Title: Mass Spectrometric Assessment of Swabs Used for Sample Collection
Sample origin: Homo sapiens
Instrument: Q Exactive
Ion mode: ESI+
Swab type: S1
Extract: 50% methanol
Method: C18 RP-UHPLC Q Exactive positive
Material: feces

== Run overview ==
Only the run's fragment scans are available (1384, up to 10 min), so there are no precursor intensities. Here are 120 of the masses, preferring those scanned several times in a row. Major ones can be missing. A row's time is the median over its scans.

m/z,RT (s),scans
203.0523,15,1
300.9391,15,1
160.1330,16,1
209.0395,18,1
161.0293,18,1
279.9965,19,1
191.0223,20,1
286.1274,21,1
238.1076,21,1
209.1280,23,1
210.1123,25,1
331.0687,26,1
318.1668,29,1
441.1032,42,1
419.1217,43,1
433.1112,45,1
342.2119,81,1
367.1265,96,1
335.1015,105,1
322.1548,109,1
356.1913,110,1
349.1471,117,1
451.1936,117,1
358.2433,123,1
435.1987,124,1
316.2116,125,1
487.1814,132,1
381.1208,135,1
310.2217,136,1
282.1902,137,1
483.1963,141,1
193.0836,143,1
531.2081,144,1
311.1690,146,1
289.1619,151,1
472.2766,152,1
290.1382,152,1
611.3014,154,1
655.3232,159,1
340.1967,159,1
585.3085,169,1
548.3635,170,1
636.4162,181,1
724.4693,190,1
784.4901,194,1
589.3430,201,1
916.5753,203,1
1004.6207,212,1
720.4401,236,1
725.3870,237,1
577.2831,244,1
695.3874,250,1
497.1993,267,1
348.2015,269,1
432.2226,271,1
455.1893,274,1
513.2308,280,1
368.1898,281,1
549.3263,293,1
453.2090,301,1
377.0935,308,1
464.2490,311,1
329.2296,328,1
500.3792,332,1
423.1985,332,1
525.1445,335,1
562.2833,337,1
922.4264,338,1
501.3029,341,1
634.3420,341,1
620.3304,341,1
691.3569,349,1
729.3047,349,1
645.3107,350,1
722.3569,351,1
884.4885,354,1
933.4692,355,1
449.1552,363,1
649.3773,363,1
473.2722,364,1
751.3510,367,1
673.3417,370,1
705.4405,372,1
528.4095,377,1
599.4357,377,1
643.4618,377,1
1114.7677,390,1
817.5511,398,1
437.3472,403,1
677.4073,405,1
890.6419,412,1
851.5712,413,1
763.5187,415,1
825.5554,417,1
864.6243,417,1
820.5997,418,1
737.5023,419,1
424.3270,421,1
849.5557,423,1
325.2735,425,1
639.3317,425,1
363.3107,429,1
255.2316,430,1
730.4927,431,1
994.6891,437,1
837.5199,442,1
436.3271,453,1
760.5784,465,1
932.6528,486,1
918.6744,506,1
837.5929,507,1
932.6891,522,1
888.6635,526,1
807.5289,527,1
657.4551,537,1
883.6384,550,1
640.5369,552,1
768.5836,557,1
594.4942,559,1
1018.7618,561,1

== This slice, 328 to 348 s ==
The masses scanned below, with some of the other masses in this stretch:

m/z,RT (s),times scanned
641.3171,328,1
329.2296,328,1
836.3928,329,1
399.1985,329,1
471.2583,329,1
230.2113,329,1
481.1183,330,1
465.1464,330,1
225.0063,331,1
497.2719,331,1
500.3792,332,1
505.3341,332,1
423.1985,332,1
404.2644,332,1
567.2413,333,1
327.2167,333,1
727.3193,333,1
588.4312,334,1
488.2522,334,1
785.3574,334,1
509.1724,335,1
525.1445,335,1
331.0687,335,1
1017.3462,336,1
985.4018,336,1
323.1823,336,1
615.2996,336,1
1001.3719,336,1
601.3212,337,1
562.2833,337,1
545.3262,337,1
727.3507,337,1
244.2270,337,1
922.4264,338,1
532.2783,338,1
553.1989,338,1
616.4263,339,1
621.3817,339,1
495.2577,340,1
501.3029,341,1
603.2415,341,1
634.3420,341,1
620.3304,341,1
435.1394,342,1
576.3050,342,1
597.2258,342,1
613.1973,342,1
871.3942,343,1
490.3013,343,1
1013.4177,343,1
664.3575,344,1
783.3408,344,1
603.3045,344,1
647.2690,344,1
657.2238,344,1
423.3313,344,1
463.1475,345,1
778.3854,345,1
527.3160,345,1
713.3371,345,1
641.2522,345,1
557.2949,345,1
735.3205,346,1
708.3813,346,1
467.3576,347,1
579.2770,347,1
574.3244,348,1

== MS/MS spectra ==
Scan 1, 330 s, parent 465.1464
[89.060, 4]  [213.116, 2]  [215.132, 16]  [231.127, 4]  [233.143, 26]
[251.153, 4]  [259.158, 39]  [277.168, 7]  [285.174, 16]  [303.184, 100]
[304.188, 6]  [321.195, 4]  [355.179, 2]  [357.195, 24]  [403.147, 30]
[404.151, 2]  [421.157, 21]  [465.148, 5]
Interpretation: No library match. Ranked ion formulas (unconfirmed): C17H29N4O7S2+ 0.09. Precursor loses CO2 to 421.157.

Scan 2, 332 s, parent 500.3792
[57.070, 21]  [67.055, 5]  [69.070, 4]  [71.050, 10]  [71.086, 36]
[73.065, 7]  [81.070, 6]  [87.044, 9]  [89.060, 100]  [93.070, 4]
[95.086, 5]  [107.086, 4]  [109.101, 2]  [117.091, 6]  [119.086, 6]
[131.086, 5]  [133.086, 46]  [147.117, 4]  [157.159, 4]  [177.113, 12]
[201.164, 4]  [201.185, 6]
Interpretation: [M+NH4]+ of C24H50O9; best candidate, uncertain: CCCCCCCCOCCOCCOCCOCCOCCOCCOCCOCCO. Class: Organooxygen compounds.
Annotated peaks: 201.185 C12H25O2+; 201.164 C15H21+; 157.159 C10H21O+; 131.086 C10H11+; 119.086 C9H11+; 117.091 C6H13O2+; 95.086 C7H11+; 93.070 C7H9+; 89.060 C4H9O2+; 87.044 C4H7O2+; 81.070 C6H9+; 73.065 C4H9O+; 71.086 C5H11+; 71.050 C4H7O+; 67.055 C5H7+; 57.070 C4H9+
Candidates for C24H50O9 [M+NH4]+, with the chance of each: CCCCCCCCOCCOCCOCCOCCOCCOCCOCCOCCO 0.63; other 0.37

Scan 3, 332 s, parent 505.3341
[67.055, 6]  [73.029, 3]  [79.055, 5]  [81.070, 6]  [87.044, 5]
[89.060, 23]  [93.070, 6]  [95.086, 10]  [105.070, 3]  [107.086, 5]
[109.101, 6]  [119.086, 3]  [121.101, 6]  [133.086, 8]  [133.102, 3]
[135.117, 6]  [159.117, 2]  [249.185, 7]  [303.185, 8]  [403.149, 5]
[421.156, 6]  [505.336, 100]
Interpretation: Elutes with scan 2, and the two masses fit one molecule, C24H50O9, as [M+NH4]+ there and [M+Na]+ here. [M+Na]+ of C24H50O9; best candidate, uncertain: CCCCCCCCOCCOCCOCCOCCOCCOCCOCCOCCO. Class: Organooxygen compounds. Another ion of the same compound would help confirm this.
Annotated peaks: 505.336 C24H50NaO9+ precursor; 249.185 C16H25O2+; 159.117 C12H15+; 135.117 C10H15+; 121.101 C9H13+; 119.086 C9H11+; 109.101 C8H13+; 107.086 C8H11+; 105.070 C8H9+; 95.086 C7H11+; 93.070 C7H9+; 89.060 C4H9O2+; 87.044 C4H7O2+; 81.070 C6H9+; 79.055 C6H7+; 73.029 C3H5O2+; 67.055 C5H7+

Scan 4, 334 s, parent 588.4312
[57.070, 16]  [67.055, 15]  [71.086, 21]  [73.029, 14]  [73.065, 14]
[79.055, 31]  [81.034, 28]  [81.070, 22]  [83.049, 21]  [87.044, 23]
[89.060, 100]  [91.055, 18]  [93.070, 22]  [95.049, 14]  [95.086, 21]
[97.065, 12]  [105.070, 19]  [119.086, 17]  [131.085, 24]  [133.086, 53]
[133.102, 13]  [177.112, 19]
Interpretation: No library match. Formula: undetermined. Low-mass fragments fit 131.085 C10H11+, 119.086 C9H11+, 105.070 C8H9+, 97.065 C6H9O+, 95.086 C7H11+, 95.049 C6H7O+, 93.070 C7H9+, 91.055 C7H7+, 89.060 C4H9O2+, 87.044 C4H7O2+, 83.049 C5H7O+, 81.070 C6H9+, 81.034 C5H5O+, 79.055 C6H7+, 73.065 C4H9O+, 73.029 C3H5O2+, 71.086 C5H11+, 67.055 C5H7+, 57.070 C4H9+.

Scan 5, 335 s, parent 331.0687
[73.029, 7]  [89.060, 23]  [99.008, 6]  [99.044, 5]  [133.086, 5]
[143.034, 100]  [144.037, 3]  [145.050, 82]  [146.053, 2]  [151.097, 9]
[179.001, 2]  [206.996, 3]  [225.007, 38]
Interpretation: C10H19O10S+; most likely C10H18O10S as [M+H]+. No structure assigned.
Annotated peaks: 225.007 C6H9O7S+; 151.097 C6H15O4+; 145.050 C6H9O4+; 143.034 C6H7O4+; 99.044 C5H7O2+; 99.008 C4H3O3+; 89.060 C4H9O2+; 73.029 C3H5O2+
Candidates for C10H18O10S [M+H]+, with the chance of each: O=C(CC(C(=O)O)S(=O)(=O)O)OCCOCCOCCO 0.31; O=C(O)CC(C(=O)OCCOCCOCCO)S(=O)(=O)O (in silico) 0.13; other 0.56

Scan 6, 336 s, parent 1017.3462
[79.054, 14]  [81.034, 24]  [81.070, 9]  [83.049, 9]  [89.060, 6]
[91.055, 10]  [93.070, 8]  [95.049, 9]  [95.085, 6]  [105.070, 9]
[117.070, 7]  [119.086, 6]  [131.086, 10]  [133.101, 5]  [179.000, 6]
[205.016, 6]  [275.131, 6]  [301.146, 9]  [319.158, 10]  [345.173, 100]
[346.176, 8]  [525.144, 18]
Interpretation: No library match. Formula: undetermined. Low-mass fragments fit 131.086 C10H11+, 119.086 C9H11+, 117.070 C9H9+, 105.070 C8H9+, 95.085 C7H11+, 95.049 C6H7O+, 93.070 C7H9+, 91.055 C7H7+, 89.060 C4H9O2+, 83.049 C5H7O+, 81.070 C6H9+, 81.034 C5H5O+, 79.054 C6H7+.

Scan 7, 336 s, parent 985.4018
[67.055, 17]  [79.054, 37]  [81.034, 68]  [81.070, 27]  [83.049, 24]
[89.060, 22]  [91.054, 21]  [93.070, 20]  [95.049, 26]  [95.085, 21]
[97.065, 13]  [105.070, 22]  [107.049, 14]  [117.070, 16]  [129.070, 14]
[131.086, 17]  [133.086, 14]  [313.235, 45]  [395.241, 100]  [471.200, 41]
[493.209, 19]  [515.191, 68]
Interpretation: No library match. Formula: undetermined. Low-mass fragments fit 131.086 C10H11+, 129.070 C10H9+, 117.070 C9H9+, 107.049 C7H7O+, 105.070 C8H9+, 97.065 C6H9O+, 95.085 C7H11+, 95.049 C6H7O+, 93.070 C7H9+, 91.054 C7H7+, 89.060 C4H9O2+, 83.049 C5H7O+, 81.070 C6H9+, 81.034 C5H5O+, 79.054 C6H7+, 67.055 C5H7+.

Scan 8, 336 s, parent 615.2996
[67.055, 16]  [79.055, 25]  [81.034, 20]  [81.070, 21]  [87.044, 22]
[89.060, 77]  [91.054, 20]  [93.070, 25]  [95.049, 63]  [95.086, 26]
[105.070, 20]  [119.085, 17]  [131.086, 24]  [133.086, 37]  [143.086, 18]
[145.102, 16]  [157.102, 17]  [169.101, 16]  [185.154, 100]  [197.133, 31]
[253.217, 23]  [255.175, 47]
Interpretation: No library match. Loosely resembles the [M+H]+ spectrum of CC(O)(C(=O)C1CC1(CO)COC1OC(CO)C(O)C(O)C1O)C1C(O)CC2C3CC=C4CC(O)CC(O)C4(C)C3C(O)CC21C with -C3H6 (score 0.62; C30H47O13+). Ranked ion formulas (unconfirmed): C30H47O13+ 0.65. Assuming C30H47O13+: fragment formulas: 255.175 C18H23O+, 253.217 C16H29O2+, 197.133 C15H17+, 185.154 C11H21O2+, 169.101 C13H13+, 157.102 C12H13+, 145.102 C11H13+, 143.086 C11H11+, 131.086 C10H11+, 119.085 C9H11+, 105.070 C8H9+, 95.086 C7H11+, 95.049 C6H7O+, 93.070 C7H9+, 91.054 C7H7+, 89.060 C4H9O2+, 87.044 C4H7O2+, 81.070 C6H9+, 81.034 C5H5O+, 79.055 C6H7+, 67.055 C5H7+.

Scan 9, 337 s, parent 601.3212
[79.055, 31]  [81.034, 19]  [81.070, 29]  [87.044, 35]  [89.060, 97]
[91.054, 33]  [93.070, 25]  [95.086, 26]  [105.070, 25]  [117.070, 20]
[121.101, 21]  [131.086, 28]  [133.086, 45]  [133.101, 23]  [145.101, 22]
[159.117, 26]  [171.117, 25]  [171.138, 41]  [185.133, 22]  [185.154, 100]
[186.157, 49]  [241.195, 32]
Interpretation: Tentative composition C30H49O12+.
Annotated peaks: 241.195 C18H25+; 185.154 C11H21O2+; 185.133 C14H17+; 171.138 C10H19O2+; 171.117 C13H15+; 159.117 C12H15+; 145.101 C11H13+; 131.086 C10H11+; 121.101 C9H13+; 117.070 C9H9+; 105.070 C8H9+; 95.086 C7H11+; 93.070 C7H9+; 91.054 C7H7+; 89.060 C4H9O2+; 87.044 C4H7O2+; 81.070 C6H9+; 81.034 C5H5O+; 79.055 C6H7+

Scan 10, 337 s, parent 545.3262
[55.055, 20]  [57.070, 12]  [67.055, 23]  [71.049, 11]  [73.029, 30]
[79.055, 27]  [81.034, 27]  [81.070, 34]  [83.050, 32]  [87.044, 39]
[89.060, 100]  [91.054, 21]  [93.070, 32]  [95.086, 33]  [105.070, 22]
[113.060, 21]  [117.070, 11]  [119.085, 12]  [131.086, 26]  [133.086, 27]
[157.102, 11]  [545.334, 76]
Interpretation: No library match. Formula: undetermined. Low-mass fragments fit 157.102 C12H13+, 131.086 C10H11+, 119.085 C9H11+, 117.070 C9H9+, 113.060 C6H9O2+, 105.070 C8H9+, 95.086 C7H11+, 93.070 C7H9+, 91.054 C7H7+, 89.060 C4H9O2+, 87.044 C4H7O2+, 83.050 C5H7O+, 81.070 C6H9+, 81.034 C5H5O+, 79.055 C6H7+, 73.029 C3H5O2+, 71.049 C4H7O+, 67.055 C5H7+, 57.070 C4H9+, 55.055 C4H7+.

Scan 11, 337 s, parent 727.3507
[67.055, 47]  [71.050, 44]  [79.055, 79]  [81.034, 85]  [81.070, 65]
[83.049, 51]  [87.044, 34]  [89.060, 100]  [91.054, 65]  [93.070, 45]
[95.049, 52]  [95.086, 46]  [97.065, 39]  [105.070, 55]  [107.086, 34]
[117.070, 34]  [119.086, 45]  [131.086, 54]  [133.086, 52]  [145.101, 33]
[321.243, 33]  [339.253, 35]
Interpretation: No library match. Ranked ion formulas (unconfirmed): C34H56NaO15+ 0.13; C36H55O15+ 0.12; C31H55N2O17+ 0.08. Low-mass fragments fit 145.101 C11H13+, 131.086 C10H11+, 119.086 C9H11+, 117.070 C9H9+, 107.086 C8H11+, 105.070 C8H9+, 97.065 C6H9O+, 95.086 C7H11+, 95.049 C6H7O+, 93.070 C7H9+, 91.054 C7H7+, 89.060 C4H9O2+, 87.044 C4H7O2+, 83.049 C5H7O+, 81.070 C6H9+, 81.034 C5H5O+, 79.055 C6H7+, 71.050 C4H7O+, 67.055 C5H7+.

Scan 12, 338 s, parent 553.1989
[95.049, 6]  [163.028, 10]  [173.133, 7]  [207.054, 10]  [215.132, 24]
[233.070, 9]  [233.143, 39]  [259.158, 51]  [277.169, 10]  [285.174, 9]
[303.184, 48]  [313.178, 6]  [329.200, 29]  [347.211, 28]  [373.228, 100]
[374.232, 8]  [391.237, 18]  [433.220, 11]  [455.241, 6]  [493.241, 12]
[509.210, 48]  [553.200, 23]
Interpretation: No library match. Formula: undetermined. Precursor loses CO2 to 509.210. Low-mass fragments fit 173.133 C13H17+, 95.049 C6H7O+.

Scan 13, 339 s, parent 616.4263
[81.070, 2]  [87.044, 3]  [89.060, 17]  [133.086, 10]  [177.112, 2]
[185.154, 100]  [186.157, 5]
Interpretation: [M+NH4]+ of C29H58O12; best candidate, uncertain: CCCCCCCCC(=O)OCCOCCOCCOCCOCCOCCOCCOCCOCCOCCO. Class: Fatty Acyls.
Annotated peaks: 185.154 C11H21O2+; 89.060 C4H9O2+
Candidates for C29H58O12 [M+NH4]+, with the chance of each: CCCCCCCCC(=O)OCCOCCOCCOCCOCCOCCOCCOCCOCCOCCO 0.64; other 0.36

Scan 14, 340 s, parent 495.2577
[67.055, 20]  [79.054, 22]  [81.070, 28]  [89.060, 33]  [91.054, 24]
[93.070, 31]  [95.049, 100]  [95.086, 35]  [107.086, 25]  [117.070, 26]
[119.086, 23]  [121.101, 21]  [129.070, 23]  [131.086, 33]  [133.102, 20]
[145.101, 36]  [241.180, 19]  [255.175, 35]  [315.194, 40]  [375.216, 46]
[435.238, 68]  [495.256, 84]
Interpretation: C24H40NaO9+; most likely C24H40O9 as [M+Na]+. No structure assigned. A better scan would help confirm this.
Annotated peaks: 495.256 C24H40NaO9+ precursor; 435.238 C24H35O7+; 375.216 C22H31O5+; 315.194 C18H28NaO3+; 255.175 C18H23O+; 241.180 C14H25O3+; 145.101 C11H13+; 131.086 C10H11+; 129.070 C10H9+; 121.101 C9H13+; 119.086 C9H11+; 117.070 C9H9+; 107.086 C8H11+; 95.086 C7H11+; 95.049 C6H7O+; 93.070 C7H9+; 91.054 C7H7+; 89.060 C4H9O2+; 81.070 C6H9+; 79.054 C6H7+; 67.055 C5H7+

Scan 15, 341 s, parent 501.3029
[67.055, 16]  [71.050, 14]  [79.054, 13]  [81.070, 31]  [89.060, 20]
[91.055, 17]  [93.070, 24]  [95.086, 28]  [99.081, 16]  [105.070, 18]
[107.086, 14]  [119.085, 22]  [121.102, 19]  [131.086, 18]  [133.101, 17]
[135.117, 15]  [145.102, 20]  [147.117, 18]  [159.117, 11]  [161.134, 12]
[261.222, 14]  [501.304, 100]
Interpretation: Tentative composition C22H41N6O7+. The call may need more than this one scan.
Annotated peaks: 501.304 C22H41N6O7+ precursor; 261.222 C18H29O+; 161.134 C12H17+; 159.117 C12H15+; 147.117 C11H15+; 145.102 C11H13+; 135.117 C10H15+; 131.086 C10H11+; 121.102 C9H13+; 119.085 C9H11+; 107.086 C8H11+; 105.070 C8H9+; 99.081 C6H11O+; 95.086 C7H11+; 93.070 C7H9+; 91.055 C7H7+; 89.060 C4H9O2+; 81.070 C6H9+; 79.054 C6H7+; 71.050 C4H7O+; 67.055 C5H7+

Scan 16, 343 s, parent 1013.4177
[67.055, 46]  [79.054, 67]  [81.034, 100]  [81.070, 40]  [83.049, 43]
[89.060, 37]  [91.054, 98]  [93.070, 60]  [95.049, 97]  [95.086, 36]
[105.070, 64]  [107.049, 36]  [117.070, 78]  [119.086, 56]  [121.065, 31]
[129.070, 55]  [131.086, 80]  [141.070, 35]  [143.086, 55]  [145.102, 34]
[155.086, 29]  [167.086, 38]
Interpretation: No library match. Formula: undetermined. Low-mass fragments fit 167.086 C13H11+, 155.086 C12H11+, 145.102 C11H13+, 143.086 C11H11+, 141.070 C11H9+, 131.086 C10H11+, 129.070 C10H9+, 121.065 C8H9O+, 119.086 C9H11+, 117.070 C9H9+, 107.049 C7H7O+, 105.070 C8H9+, 95.086 C7H11+, 95.049 C6H7O+, 93.070 C7H9+, 91.054 C7H7+, 89.060 C4H9O2+, 83.049 C5H7O+, 81.070 C6H9+, 81.034 C5H5O+, 79.054 C6H7+, 67.055 C5H7+.

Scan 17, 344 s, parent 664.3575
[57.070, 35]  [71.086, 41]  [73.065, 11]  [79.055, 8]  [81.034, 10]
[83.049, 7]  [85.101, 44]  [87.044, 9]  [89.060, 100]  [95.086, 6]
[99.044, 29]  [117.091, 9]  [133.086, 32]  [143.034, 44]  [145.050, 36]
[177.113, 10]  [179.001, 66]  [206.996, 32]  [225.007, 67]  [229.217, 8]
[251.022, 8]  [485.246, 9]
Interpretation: Tentative composition C28H58NO14S+.
Annotated peaks: 251.022 C8H11O7S+; 229.217 C14H29O2+; 225.007 C6H9O7S+; 206.996 C6H7O6S+; 179.001 C5H7O5S+; 145.050 C6H9O4+; 143.034 C6H7O4+; 117.091 C6H13O2+; 99.044 C5H7O2+; 95.086 C7H11+; 89.060 C4H9O2+; 87.044 C4H7O2+; 85.101 C6H13+; 83.049 C5H7O+; 81.034 C5H5O+; 79.055 C6H7+; 73.065 C4H9O+; 71.086 C5H11+; 57.070 C4H9+

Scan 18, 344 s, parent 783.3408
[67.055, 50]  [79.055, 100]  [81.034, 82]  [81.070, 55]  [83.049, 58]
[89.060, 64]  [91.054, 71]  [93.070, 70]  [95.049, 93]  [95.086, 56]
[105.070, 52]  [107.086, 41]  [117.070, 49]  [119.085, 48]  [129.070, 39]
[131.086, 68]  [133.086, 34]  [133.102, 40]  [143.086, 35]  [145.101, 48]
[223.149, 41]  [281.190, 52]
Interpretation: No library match. Formula: undetermined. Low-mass fragments fit 145.101 C11H13+, 143.086 C11H11+, 131.086 C10H11+, 129.070 C10H9+, 119.085 C9H11+, 117.070 C9H9+, 107.086 C8H11+, 105.070 C8H9+, 95.086 C7H11+, 95.049 C6H7O+, 93.070 C7H9+, 91.054 C7H7+, 89.060 C4H9O2+, 83.049 C5H7O+, 81.070 C6H9+, 81.034 C5H5O+, 79.055 C6H7+, 67.055 C5H7+.

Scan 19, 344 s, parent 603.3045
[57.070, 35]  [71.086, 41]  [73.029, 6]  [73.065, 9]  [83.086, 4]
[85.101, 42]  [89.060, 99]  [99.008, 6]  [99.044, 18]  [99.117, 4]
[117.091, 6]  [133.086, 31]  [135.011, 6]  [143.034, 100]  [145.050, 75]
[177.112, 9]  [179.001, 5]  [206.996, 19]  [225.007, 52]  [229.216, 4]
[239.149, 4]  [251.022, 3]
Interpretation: Tentative composition C26H51O13S+.
Annotated peaks: 229.216 C14H29O2+; 225.007 C6H9O7S+; 206.996 C6H7O6S+; 179.001 C5H7O5S+; 145.050 C6H9O4+; 143.034 C6H7O4+; 135.011 C4H7O3S+; 117.091 C6H13O2+; 99.044 C5H7O2+; 99.008 C4H3O3+; 89.060 C4H9O2+; 85.101 C6H13+; 73.065 C4H9O+; 73.029 C3H5O2+; 71.086 C5H11+; 57.070 C4H9+

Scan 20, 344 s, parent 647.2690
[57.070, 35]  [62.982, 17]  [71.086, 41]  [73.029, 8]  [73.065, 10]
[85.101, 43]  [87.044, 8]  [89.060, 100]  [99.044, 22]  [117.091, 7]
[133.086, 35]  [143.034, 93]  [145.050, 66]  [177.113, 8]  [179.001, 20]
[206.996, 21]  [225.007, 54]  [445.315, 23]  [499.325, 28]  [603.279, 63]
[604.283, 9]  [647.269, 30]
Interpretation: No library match. Ranked ion formulas (unconfirmed): C28H48NaO13S+ 0.17. Precursor loses CO2 to 603.279. Low-mass fragments fit 145.050 C6H9O4+, 143.034 C6H7O4+, 117.091 C6H13O2+, 99.044 C5H7O2+, 89.060 C4H9O2+, 87.044 C4H7O2+, 85.101 C6H13+, 73.065 C4H9O+, 73.029 C3H5O2+, 71.086 C5H11+, 57.070 C4H9+.

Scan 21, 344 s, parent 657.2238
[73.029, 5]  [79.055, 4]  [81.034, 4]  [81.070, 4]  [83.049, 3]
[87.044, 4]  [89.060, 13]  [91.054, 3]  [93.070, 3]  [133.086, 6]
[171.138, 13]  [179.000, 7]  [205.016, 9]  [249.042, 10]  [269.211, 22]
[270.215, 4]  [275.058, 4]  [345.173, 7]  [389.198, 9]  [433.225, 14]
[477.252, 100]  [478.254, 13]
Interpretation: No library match. Formula: undetermined. Low-mass fragments fit 171.138 C10H19O2+, 89.060 C4H9O2+.

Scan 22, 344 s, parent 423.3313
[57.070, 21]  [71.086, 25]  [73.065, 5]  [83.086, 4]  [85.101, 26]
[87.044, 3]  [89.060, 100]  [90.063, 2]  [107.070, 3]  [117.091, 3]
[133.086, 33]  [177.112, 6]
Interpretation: [M+H]+ of C22H46O7; a weak lead is CCCCCCCCCCOCCOCCOCCOCCOCCOCCO or something close to it.
Annotated peaks: 89.060 C4H9O2+; 85.101 C6H13+; 73.065 C4H9O+; 71.086 C5H11+; 57.070 C4H9+

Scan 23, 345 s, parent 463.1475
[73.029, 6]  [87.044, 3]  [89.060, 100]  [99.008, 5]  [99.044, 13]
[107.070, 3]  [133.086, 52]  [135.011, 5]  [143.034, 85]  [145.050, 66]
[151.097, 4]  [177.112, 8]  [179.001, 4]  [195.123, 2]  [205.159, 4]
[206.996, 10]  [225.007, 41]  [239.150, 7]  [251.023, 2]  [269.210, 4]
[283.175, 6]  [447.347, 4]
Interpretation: [M+H]+ of C16H30O13S; a weak lead is O=C(O)CC(C(=O)OCCOCCOCCOCCOCCOCCO)S(=O)(=O)O or something close to it.
Annotated peaks: 283.175 C12H27O7+; 239.150 C10H23O6+; 225.007 C6H9O7S+; 206.996 C6H7O6S+; 179.001 C5H7O5S+; 145.050 C6H9O4+; 143.034 C6H7O4+; 135.011 C4H7O3S+; 99.044 C5H7O2+; 99.008 C4H3O3+; 89.060 C4H9O2+; 73.029 C3H5O2+
Candidates for C16H30O13S [M+H]+, with the chance of each: O=C(O)CC(C(=O)OCCOCCOCCOCCOCCOCCO)S(=O)(=O)O 0.46; O=C(CC(C(=O)O)S(=O)(=O)O)OCCOCCOCCOCCOCCOCCO (in silico) 0.03; other 0.51

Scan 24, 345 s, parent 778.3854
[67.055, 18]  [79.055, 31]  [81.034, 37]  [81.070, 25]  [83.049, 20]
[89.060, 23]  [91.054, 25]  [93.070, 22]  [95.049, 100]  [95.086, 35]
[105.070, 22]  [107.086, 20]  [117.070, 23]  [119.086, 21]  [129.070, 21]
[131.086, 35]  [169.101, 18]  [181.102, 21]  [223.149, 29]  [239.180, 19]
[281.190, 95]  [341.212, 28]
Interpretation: Tentative composition C36H60NO17+.
Annotated peaks: 341.212 C22H29O3+; 281.190 C20H25O+; 239.180 C18H23+; 223.149 C17H19+; 181.102 C14H13+; 169.101 C13H13+; 131.086 C10H11+; 129.070 C10H9+; 119.086 C9H11+; 117.070 C9H9+; 107.086 C8H11+; 105.070 C8H9+; 95.086 C7H11+; 95.049 C6H7O+; 93.070 C7H9+; 91.054 C7H7+; 89.060 C4H9O2+; 83.049 C5H7O+; 81.070 C6H9+; 81.034 C5H5O+; 79.055 C6H7+; 67.055 C5H7+

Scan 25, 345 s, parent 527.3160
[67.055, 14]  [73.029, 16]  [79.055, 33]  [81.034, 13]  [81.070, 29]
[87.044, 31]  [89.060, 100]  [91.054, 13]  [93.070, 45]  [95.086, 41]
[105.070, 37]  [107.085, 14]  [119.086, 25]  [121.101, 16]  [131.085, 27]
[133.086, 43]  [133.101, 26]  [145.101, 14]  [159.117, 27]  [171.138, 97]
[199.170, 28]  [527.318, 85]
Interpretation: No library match. Formula: undetermined. Low-mass fragments fit 171.138 C10H19O2+, 159.117 C12H15+, 145.101 C11H13+, 131.085 C10H11+, 121.101 C9H13+, 119.086 C9H11+, 107.085 C8H11+, 105.070 C8H9+, 95.086 C7H11+, 93.070 C7H9+, 91.054 C7H7+, 89.060 C4H9O2+, 87.044 C4H7O2+, 81.070 C6H9+, 81.034 C5H5O+, 79.055 C6H7+, 73.029 C3H5O2+, 67.055 C5H7+.

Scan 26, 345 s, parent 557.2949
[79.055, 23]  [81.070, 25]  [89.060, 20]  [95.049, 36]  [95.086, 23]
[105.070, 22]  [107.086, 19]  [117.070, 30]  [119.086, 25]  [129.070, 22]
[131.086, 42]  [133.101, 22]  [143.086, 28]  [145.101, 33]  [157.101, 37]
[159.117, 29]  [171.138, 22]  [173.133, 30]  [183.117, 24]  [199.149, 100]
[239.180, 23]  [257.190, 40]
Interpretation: C28H45O11+; most likely C28H44O11 as [M+H]+. No structure assigned.
Annotated peaks: 257.190 C18H25O+; 239.180 C18H23+; 199.149 C15H19+; 183.117 C14H15+; 173.133 C13H17+; 171.138 C10H19O2+; 159.117 C12H15+; 157.101 C12H13+; 145.101 C11H13+; 143.086 C11H11+; 131.086 C10H11+; 129.070 C10H9+; 119.086 C9H11+; 117.070 C9H9+; 107.086 C8H11+; 105.070 C8H9+; 95.086 C7H11+; 95.049 C6H7O+; 89.060 C4H9O2+; 81.070 C6H9+; 79.055 C6H7+

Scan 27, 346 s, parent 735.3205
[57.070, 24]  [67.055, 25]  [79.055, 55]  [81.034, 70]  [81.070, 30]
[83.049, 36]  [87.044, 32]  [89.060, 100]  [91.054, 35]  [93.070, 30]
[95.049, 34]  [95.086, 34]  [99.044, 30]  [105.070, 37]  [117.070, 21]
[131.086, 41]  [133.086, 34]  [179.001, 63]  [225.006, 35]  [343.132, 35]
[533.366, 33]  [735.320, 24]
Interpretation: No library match. Formula: undetermined. Low-mass fragments fit 131.086 C10H11+, 117.070 C9H9+, 105.070 C8H9+, 99.044 C5H7O2+, 95.086 C7H11+, 95.049 C6H7O+, 93.070 C7H9+, 91.054 C7H7+, 89.060 C4H9O2+, 87.044 C4H7O2+, 83.049 C5H7O+, 81.070 C6H9+, 81.034 C5H5O+, 79.055 C6H7+, 67.055 C5H7+, 57.070 C4H9+.

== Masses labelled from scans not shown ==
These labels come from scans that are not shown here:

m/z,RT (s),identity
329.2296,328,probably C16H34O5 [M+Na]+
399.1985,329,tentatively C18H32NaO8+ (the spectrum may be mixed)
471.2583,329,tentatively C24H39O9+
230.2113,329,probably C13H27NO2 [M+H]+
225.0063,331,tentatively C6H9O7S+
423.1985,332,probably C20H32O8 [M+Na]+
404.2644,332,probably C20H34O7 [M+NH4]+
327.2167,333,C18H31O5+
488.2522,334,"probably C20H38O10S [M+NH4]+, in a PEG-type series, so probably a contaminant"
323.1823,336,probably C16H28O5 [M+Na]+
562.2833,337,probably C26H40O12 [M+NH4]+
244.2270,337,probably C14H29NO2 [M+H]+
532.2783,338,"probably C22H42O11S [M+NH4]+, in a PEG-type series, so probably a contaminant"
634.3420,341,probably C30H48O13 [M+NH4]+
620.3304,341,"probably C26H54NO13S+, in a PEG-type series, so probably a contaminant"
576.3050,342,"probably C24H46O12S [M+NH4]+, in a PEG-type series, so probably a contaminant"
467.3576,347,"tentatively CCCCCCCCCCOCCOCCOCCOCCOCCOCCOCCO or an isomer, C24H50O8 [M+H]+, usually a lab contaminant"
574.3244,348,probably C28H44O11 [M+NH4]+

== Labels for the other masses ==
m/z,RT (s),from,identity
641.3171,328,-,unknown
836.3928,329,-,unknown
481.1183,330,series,"likely a PEG-type polymer or detergent, one of a series with steps of C2H4O"
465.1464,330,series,"likely a PEG-type polymer or detergent, one of a series with steps of C2H4O"
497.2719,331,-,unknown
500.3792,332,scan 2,"tentatively CCCCCCCCOCCOCCOCCOCCOCCOCCOCCOCCO, C24H50O9 [M+NH4]+, usually a lab contaminant"
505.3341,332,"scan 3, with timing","probably [M+Na]+ of the molecule that gives 500.3792 (tentatively CCCCCCCCOCCOCCOCCOCCOCCOCCOCCOCCO), usually a lab contaminant"
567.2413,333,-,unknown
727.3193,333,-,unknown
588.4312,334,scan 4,unknown
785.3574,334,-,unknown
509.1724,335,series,"likely a PEG-type polymer or detergent, one of a series with steps of C2H4O"
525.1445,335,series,"likely a PEG-type polymer or detergent, one of a series with steps of C2H4O"
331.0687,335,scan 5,"probably C10H18O10S [M+H]+, in a PEG-type series, so probably a contaminant"
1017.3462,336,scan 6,unknown
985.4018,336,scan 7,unknown
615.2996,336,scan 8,unknown
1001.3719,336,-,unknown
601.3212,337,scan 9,tentatively C30H49O12+
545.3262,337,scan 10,unknown
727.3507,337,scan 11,unknown
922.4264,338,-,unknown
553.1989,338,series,"likely a PEG-type polymer or detergent, one of a series with steps of C2H4O"
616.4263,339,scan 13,"tentatively CCCCCCCCC(=O)OCCOCCOCCOCCOCCOCCOCCOCCOCCOCCO, C29H58O12 [M+NH4]+, usually a lab contaminant"
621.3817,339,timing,"probably [M+Na]+ of the molecule that gives 616.4263 (tentatively CCCCCCCCC(=O)OCCOCCOCCOCCOCCOCCOCCOCCOCCOCCO), usually a lab contaminant"
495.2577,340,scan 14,probably C24H40O9 [M+Na]+
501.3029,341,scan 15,tentatively C22H41N6O7+
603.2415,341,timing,"probably [M+2Na-H]+ of the molecule that gives 576.3050 (C24H46O12S), in a PEG-type series, so probably a contaminant"
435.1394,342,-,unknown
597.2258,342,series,"likely a PEG-type polymer or detergent, one of a series with steps of C2H4O"
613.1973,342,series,"likely a PEG-type polymer or detergent, one of a series with steps of C2H4O"
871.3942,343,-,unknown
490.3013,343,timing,probably [M+NH4]+ of the molecule that gives 495.2577 (C24H40O9)
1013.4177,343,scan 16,unknown
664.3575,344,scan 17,"tentatively C28H58NO14S+, in a PEG-type series, so probably a contaminant"
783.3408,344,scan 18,unknown
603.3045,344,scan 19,"tentatively C26H51O13S+, in a PEG-type series, so probably a contaminant"
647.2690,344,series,"likely a PEG-type polymer or detergent, one of a series with steps of C2H4O"
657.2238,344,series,"likely a PEG-type polymer or detergent, one of a series with steps of C2H4O"
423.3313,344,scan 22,"tentatively CCCCCCCCCCOCCOCCOCCOCCOCCOCCO or an isomer, C22H46O7 [M+H]+, usually a lab contaminant"
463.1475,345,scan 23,"tentatively O=C(O)CC(C(=O)OCCOCCOCCOCCOCCOCCO)S(=O)(=O)O or an isomer, C16H30O13S [M+H]+, usually a lab contaminant"
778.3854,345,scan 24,tentatively C36H60NO17+
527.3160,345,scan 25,unknown
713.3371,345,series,"likely a PEG-type polymer or detergent, one of a series with steps of C2H4O"
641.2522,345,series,"likely a PEG-type polymer or detergent, one of a series with steps of C2H4O"
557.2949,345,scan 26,probably C28H44O11 [M+H]+
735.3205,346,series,"likely a PEG-type polymer or detergent, one of a series with steps of C2H4O"
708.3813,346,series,"likely a PEG-type polymer or detergent, one of a series with steps of C2H4O"
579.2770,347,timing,probably [M+Na]+ of the molecule that gives 557.2949 (C28H44O11)

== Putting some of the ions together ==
- At 332 s, 2 masses probably come from one molecule, tentatively CCCCCCCCOCCOCCOCCOCCOCCOCCOCCOCCO (C24H50O9), usually a lab contaminant: 500.3792 [M+NH4]+ and 505.3341 [M+Na]+.
- At 339 s, 2 masses probably come from one molecule, tentatively CCCCCCCCC(=O)OCCOCCOCCOCCOCCOCCOCCOCCOCCOCCO (C29H58O12), usually a lab contaminant: 616.4263 [M+NH4]+ and 621.3817 [M+Na]+.
- At 340 s, 2 masses probably come from one molecule, C24H40O9: 495.2577 [M+Na]+ and 490.3013 [M+NH4]+.
- At 342 s, 2 masses probably come from one molecule, C24H46O12S, in a PEG-type series, so probably a contaminant: 576.3050 [M+NH4]+ and 603.2415 [M+2Na-H]+.
- At 345 s, 2 masses probably come from one molecule, C28H44O11: 557.2949 [M+H]+ and 579.2770 [M+Na]+.